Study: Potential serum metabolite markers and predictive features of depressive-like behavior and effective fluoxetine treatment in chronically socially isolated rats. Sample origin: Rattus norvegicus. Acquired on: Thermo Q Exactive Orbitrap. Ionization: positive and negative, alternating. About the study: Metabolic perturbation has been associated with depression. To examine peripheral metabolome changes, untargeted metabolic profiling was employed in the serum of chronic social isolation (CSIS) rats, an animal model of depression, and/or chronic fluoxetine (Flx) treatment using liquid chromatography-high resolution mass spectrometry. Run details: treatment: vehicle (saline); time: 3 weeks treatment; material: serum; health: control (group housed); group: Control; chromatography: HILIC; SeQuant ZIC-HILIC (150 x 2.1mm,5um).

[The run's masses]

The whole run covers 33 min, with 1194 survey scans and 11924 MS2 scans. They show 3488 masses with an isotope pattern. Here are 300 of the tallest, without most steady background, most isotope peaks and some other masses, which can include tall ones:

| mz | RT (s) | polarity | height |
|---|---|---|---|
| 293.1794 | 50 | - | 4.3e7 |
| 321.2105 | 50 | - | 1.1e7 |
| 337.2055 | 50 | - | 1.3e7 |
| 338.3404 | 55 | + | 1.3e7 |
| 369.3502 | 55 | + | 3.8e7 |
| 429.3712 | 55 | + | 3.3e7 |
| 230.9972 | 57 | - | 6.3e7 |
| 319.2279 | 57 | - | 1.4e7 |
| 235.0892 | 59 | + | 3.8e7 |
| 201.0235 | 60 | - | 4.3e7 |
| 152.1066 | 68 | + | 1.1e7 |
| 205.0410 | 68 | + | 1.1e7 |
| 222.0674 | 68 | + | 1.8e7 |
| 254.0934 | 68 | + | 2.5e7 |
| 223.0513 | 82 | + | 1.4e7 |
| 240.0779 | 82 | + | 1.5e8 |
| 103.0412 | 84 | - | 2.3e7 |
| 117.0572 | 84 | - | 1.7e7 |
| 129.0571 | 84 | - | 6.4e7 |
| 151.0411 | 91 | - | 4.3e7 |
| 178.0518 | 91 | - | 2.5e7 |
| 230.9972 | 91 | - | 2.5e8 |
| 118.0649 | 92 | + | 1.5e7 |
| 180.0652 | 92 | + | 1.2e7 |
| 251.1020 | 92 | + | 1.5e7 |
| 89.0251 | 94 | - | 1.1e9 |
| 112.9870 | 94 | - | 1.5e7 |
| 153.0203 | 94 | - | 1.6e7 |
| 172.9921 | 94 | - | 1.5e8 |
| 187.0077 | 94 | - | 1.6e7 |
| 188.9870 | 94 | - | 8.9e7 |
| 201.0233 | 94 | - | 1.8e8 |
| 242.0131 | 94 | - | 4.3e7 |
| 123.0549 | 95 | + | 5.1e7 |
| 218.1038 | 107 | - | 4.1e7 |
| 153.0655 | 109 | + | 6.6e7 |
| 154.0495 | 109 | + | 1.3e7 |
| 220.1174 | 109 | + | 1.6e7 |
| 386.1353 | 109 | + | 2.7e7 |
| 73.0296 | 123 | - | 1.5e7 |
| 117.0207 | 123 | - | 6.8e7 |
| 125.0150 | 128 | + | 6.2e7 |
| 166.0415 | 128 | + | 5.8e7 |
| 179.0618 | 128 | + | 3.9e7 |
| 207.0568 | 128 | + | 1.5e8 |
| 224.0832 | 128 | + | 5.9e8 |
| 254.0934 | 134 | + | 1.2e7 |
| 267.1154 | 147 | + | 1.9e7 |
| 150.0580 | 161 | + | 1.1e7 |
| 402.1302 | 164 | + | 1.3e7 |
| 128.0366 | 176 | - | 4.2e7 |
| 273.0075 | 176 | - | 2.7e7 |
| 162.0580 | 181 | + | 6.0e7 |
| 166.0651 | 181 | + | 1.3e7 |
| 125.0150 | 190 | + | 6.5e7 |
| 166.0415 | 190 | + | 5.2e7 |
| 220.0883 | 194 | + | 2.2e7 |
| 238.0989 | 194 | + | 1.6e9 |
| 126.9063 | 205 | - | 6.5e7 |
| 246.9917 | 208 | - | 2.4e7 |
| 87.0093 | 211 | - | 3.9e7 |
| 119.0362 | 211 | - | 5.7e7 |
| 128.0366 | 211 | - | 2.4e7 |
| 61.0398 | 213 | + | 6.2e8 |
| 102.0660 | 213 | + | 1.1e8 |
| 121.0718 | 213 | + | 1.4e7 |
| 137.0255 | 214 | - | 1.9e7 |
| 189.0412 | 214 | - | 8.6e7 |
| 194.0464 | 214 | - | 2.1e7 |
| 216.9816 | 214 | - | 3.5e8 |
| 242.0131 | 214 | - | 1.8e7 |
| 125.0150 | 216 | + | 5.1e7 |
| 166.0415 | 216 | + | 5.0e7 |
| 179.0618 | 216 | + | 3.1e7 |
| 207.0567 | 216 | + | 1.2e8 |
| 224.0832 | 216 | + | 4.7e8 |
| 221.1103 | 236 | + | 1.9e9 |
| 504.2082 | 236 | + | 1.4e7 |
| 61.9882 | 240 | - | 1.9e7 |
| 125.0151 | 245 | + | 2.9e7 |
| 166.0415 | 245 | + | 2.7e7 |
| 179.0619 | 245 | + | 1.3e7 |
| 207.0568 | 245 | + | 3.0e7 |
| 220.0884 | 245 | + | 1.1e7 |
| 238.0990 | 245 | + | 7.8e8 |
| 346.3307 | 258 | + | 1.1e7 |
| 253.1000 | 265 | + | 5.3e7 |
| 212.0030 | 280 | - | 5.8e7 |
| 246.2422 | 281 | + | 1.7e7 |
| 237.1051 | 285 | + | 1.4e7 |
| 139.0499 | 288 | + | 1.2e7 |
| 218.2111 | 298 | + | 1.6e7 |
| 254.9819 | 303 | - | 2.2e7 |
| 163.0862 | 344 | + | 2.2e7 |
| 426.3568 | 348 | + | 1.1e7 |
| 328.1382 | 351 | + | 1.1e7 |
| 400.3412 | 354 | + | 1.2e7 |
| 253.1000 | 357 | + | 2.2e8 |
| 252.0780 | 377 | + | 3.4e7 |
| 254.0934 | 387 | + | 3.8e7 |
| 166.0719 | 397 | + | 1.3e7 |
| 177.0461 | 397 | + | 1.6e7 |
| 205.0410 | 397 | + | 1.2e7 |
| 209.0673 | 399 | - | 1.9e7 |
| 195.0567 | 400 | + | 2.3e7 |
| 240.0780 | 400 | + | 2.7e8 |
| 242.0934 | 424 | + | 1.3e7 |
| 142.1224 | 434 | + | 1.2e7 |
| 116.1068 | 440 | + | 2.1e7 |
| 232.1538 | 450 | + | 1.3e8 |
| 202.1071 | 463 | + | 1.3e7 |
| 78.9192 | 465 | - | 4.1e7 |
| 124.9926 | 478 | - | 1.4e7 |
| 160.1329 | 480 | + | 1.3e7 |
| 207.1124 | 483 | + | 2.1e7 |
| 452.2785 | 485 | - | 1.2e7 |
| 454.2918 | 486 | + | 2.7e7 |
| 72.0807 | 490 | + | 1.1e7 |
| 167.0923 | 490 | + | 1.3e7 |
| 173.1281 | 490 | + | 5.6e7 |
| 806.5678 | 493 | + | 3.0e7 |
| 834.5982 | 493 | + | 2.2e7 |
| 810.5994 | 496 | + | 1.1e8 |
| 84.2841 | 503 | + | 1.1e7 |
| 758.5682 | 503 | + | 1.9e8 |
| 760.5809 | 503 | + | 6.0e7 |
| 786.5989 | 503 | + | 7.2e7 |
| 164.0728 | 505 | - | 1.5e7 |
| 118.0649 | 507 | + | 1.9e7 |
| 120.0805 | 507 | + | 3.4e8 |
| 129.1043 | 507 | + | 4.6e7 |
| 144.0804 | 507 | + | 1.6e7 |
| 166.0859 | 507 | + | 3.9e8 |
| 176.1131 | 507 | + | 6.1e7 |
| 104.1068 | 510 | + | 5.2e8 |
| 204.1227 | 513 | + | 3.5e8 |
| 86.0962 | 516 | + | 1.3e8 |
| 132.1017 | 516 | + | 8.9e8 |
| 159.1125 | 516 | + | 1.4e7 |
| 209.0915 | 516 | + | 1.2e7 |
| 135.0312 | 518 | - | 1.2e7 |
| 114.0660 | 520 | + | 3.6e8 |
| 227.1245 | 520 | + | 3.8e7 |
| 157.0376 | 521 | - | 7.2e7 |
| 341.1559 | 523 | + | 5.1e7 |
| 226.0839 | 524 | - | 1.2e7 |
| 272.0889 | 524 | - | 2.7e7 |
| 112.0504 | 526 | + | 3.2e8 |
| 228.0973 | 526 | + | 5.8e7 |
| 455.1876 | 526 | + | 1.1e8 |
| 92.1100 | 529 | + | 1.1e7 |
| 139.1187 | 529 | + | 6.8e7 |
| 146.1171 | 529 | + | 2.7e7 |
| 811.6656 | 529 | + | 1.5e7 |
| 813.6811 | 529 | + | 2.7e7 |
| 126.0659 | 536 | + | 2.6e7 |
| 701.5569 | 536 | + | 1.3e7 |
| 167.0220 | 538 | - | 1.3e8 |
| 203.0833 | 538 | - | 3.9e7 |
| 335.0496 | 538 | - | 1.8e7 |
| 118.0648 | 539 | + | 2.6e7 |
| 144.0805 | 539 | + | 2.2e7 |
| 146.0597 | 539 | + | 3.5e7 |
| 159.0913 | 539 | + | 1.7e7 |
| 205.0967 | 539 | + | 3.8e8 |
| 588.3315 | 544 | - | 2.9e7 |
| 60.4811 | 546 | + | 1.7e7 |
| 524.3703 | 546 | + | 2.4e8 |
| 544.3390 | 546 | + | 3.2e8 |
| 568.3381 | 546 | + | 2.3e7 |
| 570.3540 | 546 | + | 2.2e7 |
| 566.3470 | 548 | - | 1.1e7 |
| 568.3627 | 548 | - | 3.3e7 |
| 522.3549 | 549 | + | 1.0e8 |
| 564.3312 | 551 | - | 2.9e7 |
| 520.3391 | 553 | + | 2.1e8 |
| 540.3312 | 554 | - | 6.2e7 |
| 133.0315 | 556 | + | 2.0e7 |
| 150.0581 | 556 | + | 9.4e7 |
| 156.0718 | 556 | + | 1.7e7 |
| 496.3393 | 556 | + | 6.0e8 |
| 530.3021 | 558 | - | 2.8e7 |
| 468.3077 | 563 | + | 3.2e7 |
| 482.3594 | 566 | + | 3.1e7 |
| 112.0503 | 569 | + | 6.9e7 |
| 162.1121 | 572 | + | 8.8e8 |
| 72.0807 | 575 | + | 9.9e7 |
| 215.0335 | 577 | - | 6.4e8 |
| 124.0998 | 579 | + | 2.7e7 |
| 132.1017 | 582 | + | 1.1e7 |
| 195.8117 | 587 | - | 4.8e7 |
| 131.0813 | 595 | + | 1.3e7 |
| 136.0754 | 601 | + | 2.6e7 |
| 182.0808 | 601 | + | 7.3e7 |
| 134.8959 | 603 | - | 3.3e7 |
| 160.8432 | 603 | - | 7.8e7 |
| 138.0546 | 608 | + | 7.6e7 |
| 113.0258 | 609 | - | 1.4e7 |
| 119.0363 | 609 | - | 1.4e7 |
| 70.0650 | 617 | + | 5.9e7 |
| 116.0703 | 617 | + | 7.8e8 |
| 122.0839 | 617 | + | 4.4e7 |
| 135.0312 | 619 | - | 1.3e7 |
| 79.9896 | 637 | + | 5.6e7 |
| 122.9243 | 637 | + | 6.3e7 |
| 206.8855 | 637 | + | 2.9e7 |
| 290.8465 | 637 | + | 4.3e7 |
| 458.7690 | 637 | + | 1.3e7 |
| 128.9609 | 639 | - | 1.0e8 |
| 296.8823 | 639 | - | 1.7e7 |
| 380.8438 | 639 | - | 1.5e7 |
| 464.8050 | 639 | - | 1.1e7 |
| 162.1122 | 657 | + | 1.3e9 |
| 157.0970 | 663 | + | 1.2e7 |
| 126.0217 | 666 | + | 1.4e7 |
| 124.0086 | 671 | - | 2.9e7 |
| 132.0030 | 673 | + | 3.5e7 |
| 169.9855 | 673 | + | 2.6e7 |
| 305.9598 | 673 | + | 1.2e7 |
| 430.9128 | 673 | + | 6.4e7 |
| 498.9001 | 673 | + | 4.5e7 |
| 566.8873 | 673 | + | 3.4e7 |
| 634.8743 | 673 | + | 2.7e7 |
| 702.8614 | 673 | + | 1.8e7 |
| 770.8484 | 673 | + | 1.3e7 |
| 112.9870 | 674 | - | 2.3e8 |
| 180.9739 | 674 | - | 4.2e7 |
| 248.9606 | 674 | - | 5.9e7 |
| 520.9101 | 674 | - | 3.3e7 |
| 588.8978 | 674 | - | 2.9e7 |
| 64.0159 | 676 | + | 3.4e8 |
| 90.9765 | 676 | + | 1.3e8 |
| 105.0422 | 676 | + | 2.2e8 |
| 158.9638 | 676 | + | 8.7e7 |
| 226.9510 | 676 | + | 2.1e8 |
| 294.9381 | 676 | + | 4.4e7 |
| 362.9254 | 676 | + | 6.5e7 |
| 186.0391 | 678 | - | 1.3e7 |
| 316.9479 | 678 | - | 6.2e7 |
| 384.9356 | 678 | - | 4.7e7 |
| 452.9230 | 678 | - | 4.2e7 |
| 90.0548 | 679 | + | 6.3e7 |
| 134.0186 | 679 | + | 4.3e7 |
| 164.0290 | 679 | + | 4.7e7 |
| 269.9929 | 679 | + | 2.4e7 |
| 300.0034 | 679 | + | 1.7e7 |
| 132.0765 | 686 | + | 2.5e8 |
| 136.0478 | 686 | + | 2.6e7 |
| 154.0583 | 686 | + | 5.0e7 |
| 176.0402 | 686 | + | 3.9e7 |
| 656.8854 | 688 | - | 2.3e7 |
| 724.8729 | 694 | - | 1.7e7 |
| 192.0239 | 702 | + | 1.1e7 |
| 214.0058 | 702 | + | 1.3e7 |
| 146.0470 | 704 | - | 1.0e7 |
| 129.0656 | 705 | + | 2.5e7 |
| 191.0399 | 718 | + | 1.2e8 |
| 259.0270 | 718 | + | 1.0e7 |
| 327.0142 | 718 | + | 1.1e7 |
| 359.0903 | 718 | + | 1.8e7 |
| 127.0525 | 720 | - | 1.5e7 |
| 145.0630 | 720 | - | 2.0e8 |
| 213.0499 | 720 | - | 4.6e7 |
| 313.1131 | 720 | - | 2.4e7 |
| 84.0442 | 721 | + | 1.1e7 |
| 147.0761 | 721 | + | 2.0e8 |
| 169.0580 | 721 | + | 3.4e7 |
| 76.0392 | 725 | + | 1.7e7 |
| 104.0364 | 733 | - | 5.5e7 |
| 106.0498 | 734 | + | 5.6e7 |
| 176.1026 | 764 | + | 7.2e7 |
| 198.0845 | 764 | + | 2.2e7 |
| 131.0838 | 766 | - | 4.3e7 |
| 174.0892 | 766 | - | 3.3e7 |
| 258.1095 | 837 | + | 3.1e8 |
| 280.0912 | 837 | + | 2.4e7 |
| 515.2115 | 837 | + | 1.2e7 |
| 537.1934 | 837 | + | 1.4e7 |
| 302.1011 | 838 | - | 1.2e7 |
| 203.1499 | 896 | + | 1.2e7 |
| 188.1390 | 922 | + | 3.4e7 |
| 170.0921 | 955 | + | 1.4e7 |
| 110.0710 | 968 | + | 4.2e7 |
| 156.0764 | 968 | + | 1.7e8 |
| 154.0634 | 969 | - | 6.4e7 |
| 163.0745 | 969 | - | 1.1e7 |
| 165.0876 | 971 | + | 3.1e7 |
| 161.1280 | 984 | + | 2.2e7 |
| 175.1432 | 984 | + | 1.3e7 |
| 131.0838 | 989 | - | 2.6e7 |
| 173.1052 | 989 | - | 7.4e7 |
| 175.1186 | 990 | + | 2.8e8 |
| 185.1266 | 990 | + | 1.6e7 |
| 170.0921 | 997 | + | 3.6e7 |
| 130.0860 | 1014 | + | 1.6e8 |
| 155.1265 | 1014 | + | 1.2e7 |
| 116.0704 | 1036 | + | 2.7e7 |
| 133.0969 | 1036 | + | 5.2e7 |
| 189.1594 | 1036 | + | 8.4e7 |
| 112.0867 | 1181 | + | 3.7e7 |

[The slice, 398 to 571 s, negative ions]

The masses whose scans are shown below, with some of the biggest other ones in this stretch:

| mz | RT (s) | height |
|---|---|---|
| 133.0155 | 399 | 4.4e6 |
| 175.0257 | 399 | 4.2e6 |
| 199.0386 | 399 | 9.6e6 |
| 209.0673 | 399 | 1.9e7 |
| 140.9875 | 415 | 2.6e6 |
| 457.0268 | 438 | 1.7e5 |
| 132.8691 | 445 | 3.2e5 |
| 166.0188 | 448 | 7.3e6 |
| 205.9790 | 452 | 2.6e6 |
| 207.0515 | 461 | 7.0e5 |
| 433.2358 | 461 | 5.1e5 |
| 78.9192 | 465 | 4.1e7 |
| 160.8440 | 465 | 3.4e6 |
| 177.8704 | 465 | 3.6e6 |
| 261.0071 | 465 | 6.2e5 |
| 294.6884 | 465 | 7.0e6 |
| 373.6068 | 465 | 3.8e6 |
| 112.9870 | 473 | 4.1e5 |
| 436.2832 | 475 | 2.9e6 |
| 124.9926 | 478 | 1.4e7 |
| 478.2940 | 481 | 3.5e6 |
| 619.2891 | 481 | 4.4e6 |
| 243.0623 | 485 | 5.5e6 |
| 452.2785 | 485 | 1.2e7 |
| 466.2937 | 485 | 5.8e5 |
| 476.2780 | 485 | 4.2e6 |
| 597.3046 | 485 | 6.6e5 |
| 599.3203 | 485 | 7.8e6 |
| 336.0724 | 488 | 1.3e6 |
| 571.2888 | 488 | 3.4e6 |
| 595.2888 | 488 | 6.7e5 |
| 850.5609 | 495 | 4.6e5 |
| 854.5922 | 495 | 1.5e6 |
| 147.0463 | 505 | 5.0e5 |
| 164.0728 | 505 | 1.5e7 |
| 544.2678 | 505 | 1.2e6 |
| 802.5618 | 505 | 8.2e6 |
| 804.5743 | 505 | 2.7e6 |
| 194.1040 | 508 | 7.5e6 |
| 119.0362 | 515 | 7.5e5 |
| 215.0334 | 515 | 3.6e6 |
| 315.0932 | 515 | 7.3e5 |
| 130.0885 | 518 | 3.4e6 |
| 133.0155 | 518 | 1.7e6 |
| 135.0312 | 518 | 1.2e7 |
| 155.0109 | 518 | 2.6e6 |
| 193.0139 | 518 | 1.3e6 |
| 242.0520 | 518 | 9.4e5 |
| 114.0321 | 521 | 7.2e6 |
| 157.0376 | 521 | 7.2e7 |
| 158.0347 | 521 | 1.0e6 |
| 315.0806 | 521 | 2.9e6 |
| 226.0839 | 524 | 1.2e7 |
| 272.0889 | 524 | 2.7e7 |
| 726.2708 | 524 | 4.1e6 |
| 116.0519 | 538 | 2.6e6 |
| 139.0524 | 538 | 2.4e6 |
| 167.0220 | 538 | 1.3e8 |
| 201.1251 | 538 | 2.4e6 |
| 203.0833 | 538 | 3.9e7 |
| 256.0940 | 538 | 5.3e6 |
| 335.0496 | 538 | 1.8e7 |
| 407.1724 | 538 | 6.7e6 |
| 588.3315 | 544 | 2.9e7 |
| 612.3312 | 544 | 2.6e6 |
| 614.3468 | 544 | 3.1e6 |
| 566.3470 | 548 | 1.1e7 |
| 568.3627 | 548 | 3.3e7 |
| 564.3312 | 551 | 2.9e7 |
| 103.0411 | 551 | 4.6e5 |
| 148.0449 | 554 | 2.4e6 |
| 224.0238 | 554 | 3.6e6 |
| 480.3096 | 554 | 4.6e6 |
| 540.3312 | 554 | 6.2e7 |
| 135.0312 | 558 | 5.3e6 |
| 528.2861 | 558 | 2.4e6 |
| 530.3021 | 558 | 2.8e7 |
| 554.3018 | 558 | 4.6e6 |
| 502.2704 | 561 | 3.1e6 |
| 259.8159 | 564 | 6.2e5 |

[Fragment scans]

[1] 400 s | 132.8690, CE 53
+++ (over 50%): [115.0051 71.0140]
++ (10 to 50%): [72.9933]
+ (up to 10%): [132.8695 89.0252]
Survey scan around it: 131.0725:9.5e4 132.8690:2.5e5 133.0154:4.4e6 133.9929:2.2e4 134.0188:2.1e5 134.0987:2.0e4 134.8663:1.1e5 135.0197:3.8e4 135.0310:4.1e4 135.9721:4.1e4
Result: No annotation. The spectrum may be mixed.

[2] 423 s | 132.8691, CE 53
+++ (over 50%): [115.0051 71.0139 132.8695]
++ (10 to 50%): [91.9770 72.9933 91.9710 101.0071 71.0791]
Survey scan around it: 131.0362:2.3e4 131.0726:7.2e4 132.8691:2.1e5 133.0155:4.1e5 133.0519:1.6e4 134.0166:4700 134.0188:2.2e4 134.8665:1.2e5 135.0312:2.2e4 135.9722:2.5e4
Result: No annotation. The spectrum may be mixed.

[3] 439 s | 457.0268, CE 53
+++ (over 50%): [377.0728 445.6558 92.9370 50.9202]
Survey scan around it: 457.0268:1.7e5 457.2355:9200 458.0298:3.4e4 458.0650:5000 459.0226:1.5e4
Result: Reads as inorganic or metal-containing ion. Confidence 0.65.

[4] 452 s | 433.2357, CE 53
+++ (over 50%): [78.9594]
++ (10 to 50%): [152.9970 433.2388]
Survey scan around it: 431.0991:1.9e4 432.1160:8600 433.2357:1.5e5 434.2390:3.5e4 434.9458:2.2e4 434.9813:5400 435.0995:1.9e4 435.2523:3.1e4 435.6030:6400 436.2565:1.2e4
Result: Tentatively the lipid LPA 18:2 (C21H39O7P, [M-H]-). Confidence 0.55.
Peaks: 433.2388 = C21H38O7P- (precursor) | 152.9970 = C3H6O5P- | 78.9594 = O3P-

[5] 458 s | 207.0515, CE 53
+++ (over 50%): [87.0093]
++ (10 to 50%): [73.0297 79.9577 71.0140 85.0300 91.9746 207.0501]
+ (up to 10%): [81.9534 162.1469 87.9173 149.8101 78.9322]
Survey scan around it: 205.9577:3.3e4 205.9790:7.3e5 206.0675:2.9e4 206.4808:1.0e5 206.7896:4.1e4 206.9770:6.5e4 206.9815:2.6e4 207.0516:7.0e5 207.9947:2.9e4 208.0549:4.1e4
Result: Ion formula C7H11O7-; adduct and structure open. Confidence 0.91.
Peaks: 207.0501 = C7H11O7- (precursor) | 87.0093 = C3H3O3- | 85.0300 = C4H5O2- | 73.0297 = C3H5O2- | 71.0140 = C3H3O2-

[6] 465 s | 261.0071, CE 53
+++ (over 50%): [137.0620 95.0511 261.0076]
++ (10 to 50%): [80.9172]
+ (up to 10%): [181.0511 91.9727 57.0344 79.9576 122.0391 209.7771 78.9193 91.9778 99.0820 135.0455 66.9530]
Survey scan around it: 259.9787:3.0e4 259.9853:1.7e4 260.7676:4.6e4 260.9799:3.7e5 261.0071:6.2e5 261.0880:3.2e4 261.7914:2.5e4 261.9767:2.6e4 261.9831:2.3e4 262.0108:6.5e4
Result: C9H9O7S-; most likely C9H10O7S as [M-H]-. No structure assigned. Confidence 0.97.
Chance of each structure for C9H10O7S [M-H]-: 0.17 3-(3-hydroxy-5-sulfooxyphenyl)propanoic acid, O=C(O)CCc1cc(O)cc(OS(=O)(=O)O)c1 | 0.83 none of these
Peaks: 261.0076 = C9H9O7S- (precursor) | 181.0511 = C9H9O4- (SO3 lost) | 137.0620 = C8H9O2- | 135.0455 = C8H7O2- | 95.0511 = C6H7O- | 57.0344 = C3H5O-

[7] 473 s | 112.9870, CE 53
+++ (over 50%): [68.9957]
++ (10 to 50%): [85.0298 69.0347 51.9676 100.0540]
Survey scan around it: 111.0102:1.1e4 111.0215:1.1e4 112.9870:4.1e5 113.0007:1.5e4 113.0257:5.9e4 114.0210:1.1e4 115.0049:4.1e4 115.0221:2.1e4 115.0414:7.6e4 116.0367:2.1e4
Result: Unassigned.

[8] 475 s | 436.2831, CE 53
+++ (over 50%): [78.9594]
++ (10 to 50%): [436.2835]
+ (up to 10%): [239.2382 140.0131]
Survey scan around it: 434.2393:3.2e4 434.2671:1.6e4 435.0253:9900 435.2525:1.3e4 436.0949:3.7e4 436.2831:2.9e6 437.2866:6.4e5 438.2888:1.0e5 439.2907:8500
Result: C21H43NO6P-; most likely C21H44NO6P as [M-H]-. No structure assigned. Confidence 1.00.
Peaks: 436.2835 = C21H43NO6P- (precursor) | 239.2382 = C16H31O- | 140.0131 = C2H7NO4P- | 78.9594 = O3P-

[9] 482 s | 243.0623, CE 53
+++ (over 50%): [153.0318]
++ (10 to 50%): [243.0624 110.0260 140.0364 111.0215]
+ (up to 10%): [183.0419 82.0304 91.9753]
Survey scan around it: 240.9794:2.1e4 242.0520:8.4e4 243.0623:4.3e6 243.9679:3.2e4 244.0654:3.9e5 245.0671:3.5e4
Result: Pseudouridine, O=c1[nH]cc(C2OC(CO)C(O)C2O)c(=O)[nH]1; C9H12N2O6, [M-H]-. No standard was run. Confidence 0.93. Likely class: Nucleoside and nucleotide analogues.
Chance of each structure for C9H12N2O6 [M-H]-: 0.93 Pseudouridine, O=c1[nH]cc(C2OC(CO)C(O)C2O)c(=O)[nH]1 | 0.07 none of these
Peaks: 243.0624 = C9H11N2O6- (precursor) | 183.0419 = C7H7N2O4- (C2H4O2 lost) | 153.0318 = C6H5N2O3- (C3H6O3 lost) | 140.0364 = C6H6NO3- | 110.0260 = C5H4NO2- | 82.0304 = C4H4NO-

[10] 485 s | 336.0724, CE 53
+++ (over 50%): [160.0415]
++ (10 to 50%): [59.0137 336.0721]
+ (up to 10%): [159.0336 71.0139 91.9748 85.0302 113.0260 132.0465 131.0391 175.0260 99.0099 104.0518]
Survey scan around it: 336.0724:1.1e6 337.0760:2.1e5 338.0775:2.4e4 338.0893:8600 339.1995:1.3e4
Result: C15H14NO8-; most likely C15H15NO8 as [M-H]-. No structure assigned. Confidence 0.95. Likely class: Organooxygen compounds.
Peaks: 336.0721 = C15H14NO8- (precursor) | 175.0260 = C6H7O6- | 160.0415 = C9H6NO2- | 132.0465 = C8H6NO- | 104.0518 = C7H6N- | 99.0099 = C4H3O3- | 85.0302 = C4H5O2- | 71.0139 = C3H3O2- | 59.0137 = C2H3O2-

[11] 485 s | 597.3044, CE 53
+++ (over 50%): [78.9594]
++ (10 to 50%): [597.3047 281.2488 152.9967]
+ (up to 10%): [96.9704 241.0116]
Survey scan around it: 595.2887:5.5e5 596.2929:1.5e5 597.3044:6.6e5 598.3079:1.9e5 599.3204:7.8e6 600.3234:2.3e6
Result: Lipid: LPI 18:1 (C27H51O12P, [M-H]-).
Peaks: 597.3047 = C27H50O12P- (precursor) | 281.2488 = C18H33O2- | 241.0116 = C6H10O8P- | 152.9967 = C3H6O5P- | 96.9704 = H2O4P- | 78.9594 = O3P-

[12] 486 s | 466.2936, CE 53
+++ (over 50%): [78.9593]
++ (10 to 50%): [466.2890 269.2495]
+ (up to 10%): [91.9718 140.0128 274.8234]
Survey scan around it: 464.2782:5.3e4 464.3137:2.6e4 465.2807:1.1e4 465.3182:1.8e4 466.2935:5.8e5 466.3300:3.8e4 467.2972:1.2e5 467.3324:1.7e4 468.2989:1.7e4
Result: LPE 17:0, C22H46NO7P, [M-H]-; lysophosphatidylethanolamine by its class-specific fragments. The spectrum gives chain length, not branching or attachment site.
Peaks: 269.2495 = C17H33O2- | 140.0128 = C2H7NO4P- | 78.9593 = O3P-

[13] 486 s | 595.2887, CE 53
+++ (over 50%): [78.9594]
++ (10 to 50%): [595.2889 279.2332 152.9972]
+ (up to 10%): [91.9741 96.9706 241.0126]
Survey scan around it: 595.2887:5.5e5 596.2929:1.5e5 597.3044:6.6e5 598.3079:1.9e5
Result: Lipid: LPI 18:2 (C27H49O12P, [M-H]-). The chain is known only by its carbons and double bonds.
Peaks: 595.2889 = C27H48O12P- (precursor) | 279.2332 = C18H31O2- | 241.0126 = C6H10O8P- | 152.9972 = C3H6O5P- | 96.9706 = H2O4P- | 78.9594 = O3P-

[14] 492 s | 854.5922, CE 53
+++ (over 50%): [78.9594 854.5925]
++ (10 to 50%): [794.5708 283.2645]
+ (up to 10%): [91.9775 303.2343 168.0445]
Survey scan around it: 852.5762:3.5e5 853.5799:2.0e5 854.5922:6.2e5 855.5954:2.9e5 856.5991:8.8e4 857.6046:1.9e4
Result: Lipid: PC 18:0_20:4 (C46H84NO8P, [M+HCOO]-).
Peaks: 854.5925 = C47H85NO10P- (precursor) | 794.5708 = C45H81NO8P- (C2H4O2 lost) | 303.2343 = C20H31O2- | 283.2645 = C18H35O2- | 168.0445 = C4H11NO4P- | 78.9594 = O3P-

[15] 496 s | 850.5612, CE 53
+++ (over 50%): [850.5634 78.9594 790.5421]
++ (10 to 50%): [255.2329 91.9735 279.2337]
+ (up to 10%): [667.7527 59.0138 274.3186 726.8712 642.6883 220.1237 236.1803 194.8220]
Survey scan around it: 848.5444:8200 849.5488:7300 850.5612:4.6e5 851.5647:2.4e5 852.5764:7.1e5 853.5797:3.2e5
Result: Mass differences fit C2H4O2 to 790.5421.

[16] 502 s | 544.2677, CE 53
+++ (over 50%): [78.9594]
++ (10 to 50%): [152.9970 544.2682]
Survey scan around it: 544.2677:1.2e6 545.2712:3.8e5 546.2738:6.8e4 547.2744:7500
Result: C26H43NO9P-; most likely C26H44NO9P as [M-H]-. No structure assigned. Confidence 0.96.
Peaks: 544.2682 = C26H43NO9P- (precursor) | 152.9970 = C3H6O5P- | 78.9594 = O3P-

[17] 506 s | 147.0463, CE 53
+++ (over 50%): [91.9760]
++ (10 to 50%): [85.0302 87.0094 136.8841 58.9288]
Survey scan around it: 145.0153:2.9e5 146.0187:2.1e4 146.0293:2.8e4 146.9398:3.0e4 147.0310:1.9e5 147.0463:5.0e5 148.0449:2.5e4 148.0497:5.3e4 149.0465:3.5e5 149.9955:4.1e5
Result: Unknown.

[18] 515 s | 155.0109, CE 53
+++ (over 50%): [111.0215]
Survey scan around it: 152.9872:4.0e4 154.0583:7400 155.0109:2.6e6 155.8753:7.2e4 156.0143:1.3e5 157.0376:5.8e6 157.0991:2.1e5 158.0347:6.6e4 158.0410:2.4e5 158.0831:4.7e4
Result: Ion formula probably C3H8O5P-. A better scan would help confirm this. Confidence 0.85.
Peaks: 111.0215 = C2H8O3P- (CO2 lost)

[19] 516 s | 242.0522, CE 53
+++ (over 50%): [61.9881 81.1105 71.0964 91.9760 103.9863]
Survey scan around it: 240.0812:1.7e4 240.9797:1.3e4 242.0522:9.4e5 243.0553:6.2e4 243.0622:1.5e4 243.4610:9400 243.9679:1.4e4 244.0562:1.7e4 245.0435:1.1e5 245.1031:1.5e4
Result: Reads as inorganic or metal-containing ion. Confidence 0.65.

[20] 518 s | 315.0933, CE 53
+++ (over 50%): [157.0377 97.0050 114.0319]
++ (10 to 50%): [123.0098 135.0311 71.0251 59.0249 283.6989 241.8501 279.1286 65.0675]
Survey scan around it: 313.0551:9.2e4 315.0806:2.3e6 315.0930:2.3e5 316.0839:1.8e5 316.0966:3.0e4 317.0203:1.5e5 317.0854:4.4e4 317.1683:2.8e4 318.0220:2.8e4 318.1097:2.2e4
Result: Ion formula probably C10H19O11-. Another ion of the same compound would help confirm this. Much of the strong signal is not assigned to this ion. The spectrum may be mixed.

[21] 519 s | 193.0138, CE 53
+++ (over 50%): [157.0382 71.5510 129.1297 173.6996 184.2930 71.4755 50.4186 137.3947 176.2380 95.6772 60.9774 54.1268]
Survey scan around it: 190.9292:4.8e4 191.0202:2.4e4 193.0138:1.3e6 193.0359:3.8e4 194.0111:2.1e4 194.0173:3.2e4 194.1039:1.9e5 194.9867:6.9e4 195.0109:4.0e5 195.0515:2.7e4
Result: Ion formula probably C9H5O5-. Much of the strong signal is not assigned to this ion.

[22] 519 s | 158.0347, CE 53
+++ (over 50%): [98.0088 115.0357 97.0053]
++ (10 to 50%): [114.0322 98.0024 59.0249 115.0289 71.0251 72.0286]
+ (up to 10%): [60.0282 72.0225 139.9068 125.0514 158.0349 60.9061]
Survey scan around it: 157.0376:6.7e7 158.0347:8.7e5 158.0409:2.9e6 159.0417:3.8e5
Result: Unknown. The spectrum may be mixed.

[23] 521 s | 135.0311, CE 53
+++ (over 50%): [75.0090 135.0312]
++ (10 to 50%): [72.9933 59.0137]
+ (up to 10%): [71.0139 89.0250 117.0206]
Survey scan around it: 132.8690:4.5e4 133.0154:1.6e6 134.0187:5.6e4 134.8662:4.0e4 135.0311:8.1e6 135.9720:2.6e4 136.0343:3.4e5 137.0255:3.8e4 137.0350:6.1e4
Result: Not annotated.

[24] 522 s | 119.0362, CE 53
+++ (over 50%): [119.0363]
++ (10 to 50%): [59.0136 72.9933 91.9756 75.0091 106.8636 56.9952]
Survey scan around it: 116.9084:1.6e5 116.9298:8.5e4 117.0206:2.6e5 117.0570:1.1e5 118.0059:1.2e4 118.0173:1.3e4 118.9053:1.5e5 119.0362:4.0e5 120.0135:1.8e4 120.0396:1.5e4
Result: Ion formula probably C5H3N4-. Another ion of the same compound would help confirm this. Much of the strong signal is not assigned to this ion.

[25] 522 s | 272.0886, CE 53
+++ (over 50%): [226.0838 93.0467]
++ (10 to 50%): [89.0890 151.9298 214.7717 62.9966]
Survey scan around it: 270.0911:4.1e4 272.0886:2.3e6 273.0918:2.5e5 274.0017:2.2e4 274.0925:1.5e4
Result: Ion formula probably C10H14N3O6-. Confidence 0.82.
Peaks: 226.0838 = C9H12N3O4- (CH2O2 lost) | 93.0467 = C5H5N2-

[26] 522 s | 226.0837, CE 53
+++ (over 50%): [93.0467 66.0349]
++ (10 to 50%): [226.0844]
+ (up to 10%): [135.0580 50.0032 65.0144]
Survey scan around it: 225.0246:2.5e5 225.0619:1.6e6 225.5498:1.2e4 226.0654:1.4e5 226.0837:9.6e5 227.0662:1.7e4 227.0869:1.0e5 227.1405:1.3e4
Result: Comes out with scan 25, which has this ion among its fragments, so it may be a piece formed before the scan. Without that clue: [M-H]- of C9H13N3O4, probably Deoxycytidine, N=c1ccn(C2CC(O)C(CO)O2)c(O)n1. Confidence 0.89.
Chance of each structure for C9H13N3O4 [M-H]-: 0.89 Deoxycytidine, N=c1ccn(C2CC(O)C(CO)O2)c(O)n1 | 0.11 none of these
Peaks: 226.0844 = C9H12N3O4- (precursor) | 93.0467 = C5H5N2- | 66.0349 = C4H4N- | 65.0144 = C3HN2- | 50.0032 = C3N-

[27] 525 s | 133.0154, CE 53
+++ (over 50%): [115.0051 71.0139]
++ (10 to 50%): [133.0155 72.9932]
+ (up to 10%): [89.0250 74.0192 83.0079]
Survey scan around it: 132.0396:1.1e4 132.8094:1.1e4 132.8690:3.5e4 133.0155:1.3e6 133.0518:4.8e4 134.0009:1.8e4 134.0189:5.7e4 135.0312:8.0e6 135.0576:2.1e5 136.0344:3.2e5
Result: Mass differences fit H2O to 115.0051.

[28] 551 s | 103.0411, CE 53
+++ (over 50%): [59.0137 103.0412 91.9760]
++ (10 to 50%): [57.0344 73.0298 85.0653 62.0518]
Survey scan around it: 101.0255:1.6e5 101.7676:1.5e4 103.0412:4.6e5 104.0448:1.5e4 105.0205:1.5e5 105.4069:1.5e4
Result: Mass differences fit CH2O to 73.0298.

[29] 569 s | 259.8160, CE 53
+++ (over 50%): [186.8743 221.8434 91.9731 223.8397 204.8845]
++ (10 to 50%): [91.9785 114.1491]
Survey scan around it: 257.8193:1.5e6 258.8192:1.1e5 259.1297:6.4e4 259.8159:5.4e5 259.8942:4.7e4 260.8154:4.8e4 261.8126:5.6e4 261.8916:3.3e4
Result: Reads as inorganic or metal-containing ion. Confidence 0.80.

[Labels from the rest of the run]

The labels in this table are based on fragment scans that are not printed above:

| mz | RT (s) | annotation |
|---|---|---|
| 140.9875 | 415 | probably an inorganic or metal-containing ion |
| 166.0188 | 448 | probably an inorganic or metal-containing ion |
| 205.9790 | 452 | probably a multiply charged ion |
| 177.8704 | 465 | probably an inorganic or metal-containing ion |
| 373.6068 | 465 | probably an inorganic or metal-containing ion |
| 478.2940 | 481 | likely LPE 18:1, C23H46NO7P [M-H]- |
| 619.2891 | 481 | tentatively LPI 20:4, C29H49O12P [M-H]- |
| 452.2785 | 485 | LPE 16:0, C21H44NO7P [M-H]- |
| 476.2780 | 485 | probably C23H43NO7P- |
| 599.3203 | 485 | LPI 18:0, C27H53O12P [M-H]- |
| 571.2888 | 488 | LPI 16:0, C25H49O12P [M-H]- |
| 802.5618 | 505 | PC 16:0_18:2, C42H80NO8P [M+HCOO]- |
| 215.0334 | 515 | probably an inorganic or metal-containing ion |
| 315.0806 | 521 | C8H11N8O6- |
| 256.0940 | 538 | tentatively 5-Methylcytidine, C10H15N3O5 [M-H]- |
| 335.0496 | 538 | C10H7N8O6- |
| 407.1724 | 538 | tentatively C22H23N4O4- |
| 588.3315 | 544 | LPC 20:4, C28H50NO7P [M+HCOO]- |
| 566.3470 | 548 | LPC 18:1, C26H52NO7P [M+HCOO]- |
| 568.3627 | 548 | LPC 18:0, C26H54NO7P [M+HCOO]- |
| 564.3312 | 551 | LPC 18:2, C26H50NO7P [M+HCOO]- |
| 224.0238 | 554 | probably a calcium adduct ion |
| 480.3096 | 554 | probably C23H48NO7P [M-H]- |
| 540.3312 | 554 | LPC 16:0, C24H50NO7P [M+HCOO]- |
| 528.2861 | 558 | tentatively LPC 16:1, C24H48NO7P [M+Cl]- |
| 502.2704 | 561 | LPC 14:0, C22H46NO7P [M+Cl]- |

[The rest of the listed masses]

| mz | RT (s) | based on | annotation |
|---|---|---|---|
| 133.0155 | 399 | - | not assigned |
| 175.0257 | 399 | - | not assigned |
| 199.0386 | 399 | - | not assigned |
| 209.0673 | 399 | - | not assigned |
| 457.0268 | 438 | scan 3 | probably an inorganic or metal-containing ion |
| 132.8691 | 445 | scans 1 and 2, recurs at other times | not assigned (perhaps background, or a peak's tail) |
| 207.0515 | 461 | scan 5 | C7H11O7- |
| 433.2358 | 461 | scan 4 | tentatively LPA 18:2, C21H39O7P [M-H]- |
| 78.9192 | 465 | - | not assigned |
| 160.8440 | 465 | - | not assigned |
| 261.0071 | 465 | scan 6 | probably C9H10O7S [M-H]- |
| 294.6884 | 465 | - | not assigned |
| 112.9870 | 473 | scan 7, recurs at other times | not assigned (perhaps background, or a peak's tail) |
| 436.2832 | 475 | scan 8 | probably C21H44NO6P [M-H]- |
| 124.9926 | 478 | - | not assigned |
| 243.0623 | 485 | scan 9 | Pseudouridine, C9H12N2O6 [M-H]- |
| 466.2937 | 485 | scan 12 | LPE 17:0, C22H46NO7P [M-H]- |
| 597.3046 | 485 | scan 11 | LPI 18:1, C27H51O12P [M-H]- |
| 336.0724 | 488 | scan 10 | probably C15H15NO8 [M-H]- |
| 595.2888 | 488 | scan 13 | LPI 18:2, C27H49O12P [M-H]- |
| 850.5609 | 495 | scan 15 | not assigned |
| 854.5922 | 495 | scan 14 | PC 18:0_20:4, C46H84NO8P [M+HCOO]- |
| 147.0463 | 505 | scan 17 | not assigned |
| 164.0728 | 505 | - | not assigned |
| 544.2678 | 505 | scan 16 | probably C26H44NO9P [M-H]- |
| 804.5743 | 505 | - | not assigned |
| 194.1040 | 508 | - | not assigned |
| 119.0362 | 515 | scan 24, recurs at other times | tentatively C5H3N4- (the spectrum may be mixed) (perhaps background, or a peak's tail) |
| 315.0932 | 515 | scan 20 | tentatively C10H19O11- (the spectrum may be mixed) |
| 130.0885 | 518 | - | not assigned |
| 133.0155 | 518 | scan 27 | not assigned |
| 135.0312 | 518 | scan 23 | not assigned |
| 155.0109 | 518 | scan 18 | tentatively C3H8O5P- |
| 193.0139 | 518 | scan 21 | tentatively C9H5O5- (the spectrum may be mixed) |
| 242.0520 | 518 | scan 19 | probably an inorganic or metal-containing ion |
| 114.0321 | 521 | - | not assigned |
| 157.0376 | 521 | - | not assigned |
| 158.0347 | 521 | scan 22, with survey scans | probably an isotope peak of 157.0376 |
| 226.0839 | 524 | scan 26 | likely Deoxycytidine, C9H13N3O4 [M-H]- |
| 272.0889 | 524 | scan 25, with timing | probably [M+HCOO]- of the molecule that gives 226.0839 (likely Deoxycytidine) |
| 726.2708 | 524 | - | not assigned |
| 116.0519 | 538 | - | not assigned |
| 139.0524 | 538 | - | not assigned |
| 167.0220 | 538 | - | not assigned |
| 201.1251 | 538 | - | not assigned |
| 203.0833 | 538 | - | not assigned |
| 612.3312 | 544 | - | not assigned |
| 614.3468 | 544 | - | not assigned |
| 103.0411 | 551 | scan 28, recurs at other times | not assigned (perhaps background, or a peak's tail) |
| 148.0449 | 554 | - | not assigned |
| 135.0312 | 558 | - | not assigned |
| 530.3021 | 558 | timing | probably [M+Cl]- of the molecule that gives 540.3312 (LPC 16:0) |
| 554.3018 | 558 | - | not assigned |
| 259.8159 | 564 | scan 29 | probably an inorganic or metal-containing ion |

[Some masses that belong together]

- At 524 s, 2 masses probably come from one molecule, likely Deoxycytidine (C9H13N3O4): 226.0839 [M-H]- and 272.0889 [M+HCOO]-.
- At 554 s, 2 masses probably come from one molecule, LPC 16:0 (C24H50NO7P): 540.3312 [M+HCOO]- and 530.3021 [M+Cl]-.